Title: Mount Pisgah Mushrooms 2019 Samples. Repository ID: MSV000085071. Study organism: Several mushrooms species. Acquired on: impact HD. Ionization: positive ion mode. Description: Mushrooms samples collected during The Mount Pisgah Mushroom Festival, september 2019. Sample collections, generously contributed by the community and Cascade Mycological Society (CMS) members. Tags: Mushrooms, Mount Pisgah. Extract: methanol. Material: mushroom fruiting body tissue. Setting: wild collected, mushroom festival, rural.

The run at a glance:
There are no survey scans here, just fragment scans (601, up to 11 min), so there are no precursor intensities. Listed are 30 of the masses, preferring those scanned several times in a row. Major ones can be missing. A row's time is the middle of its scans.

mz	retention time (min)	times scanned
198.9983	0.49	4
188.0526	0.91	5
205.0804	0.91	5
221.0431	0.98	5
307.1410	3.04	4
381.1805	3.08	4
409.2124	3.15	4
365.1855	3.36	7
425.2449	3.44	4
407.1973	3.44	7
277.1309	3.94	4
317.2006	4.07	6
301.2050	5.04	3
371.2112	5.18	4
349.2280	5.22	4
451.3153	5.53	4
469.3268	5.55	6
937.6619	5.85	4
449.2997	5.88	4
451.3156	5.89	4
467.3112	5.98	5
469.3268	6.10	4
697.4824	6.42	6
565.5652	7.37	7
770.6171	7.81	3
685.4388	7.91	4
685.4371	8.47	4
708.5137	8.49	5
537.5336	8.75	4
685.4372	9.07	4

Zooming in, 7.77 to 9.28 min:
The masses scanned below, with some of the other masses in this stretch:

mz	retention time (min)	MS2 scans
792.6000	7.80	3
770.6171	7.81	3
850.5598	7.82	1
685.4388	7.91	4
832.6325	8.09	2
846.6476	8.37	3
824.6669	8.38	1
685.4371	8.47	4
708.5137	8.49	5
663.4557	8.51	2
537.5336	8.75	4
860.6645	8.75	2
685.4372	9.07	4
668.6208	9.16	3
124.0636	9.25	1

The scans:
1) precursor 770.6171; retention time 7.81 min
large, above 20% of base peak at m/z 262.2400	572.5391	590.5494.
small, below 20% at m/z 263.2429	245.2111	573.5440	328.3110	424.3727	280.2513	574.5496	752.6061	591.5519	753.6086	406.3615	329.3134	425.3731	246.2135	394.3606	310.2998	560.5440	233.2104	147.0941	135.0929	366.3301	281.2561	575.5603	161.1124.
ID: Best ion formula, uncertain: C44H84NO9+.

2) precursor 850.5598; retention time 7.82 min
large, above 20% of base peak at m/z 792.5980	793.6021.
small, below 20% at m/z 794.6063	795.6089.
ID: Best ion formula, uncertain: C45H82NNaO10P+. Another ion of the same compound would help confirm this. Some main peaks are unassigned, so the spectrum may be mixed.

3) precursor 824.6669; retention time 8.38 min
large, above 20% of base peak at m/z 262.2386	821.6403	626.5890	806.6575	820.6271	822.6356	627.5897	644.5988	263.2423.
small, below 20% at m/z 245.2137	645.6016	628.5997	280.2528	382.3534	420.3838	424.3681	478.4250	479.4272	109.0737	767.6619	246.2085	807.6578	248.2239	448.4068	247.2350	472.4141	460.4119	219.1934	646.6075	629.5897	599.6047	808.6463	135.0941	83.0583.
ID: Losses from the precursor: H2O to 806.6575, C6H12O6 to 644.5988. No formula scored well. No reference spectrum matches.

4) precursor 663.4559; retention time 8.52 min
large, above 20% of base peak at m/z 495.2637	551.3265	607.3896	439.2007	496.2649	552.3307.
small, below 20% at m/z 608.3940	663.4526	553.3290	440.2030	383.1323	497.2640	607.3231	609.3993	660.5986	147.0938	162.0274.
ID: Putatively Tris(2,4-di-tert-butylphenyl)phosphate (C42H63O4P, [M+H]+): CC(C)(C)c1ccc(OP(=O)(Oc2ccc(C(C)(C)C)cc2C(C)(C)C)Oc2ccc(C(C)(C)C)cc2C(C)(C)C)c(C(C)(C)C)c1.
Peak formulas, by exact mass:
495.2637 C30H40O4P+ (C12H24 lost)
551.3265 C34H48O4P+ (C8H16 lost)
607.3896 C38H56O4P+ (C4H8 lost)
663.4526 precursor

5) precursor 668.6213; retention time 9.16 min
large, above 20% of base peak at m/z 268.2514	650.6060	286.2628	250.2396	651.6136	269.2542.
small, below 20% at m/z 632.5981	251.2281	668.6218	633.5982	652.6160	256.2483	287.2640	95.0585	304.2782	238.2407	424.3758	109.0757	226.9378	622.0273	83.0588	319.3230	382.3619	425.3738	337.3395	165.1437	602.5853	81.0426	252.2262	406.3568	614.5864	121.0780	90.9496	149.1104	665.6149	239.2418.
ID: Best ion formula, uncertain: C41H82NO5+. Some main peaks are unassigned, so the spectrum may be mixed.

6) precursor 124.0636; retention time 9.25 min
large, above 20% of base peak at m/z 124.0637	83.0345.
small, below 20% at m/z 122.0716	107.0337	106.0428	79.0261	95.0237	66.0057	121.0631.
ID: Small ions: 95.0237 C4H3N2O+. No formula scored well. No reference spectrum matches.

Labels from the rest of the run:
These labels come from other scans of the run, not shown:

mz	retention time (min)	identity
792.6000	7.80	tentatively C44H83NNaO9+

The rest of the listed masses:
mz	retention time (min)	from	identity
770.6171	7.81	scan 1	tentatively C44H84NO9+
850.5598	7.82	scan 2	tentatively C45H82NNaO10P+ (the spectrum may be mixed)
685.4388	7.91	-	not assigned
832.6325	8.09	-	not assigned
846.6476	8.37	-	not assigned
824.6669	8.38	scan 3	not assigned
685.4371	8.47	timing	probably [M+Na]+ of the molecule that gives 663.4557 (putatively Tris(2,4-di-tert-butylphenyl)phosphate), usually a lab contaminant
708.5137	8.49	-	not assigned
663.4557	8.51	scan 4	putatively Tris(2,4-di-tert-butylphenyl)phosphate, C42H63O4P [M+H]+, usually a lab contaminant
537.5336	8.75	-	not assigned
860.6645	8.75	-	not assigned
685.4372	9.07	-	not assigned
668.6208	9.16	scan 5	tentatively C41H82NO5+ (the spectrum may be mixed)
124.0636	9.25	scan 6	not assigned

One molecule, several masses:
- At 8.51 min, 2 masses probably come from one molecule, putatively Tris(2,4-di-tert-butylphenyl)phosphate (C42H63O4P), usually a lab contaminant: 663.4557 [M+H]+ and 685.4371 [M+Na]+.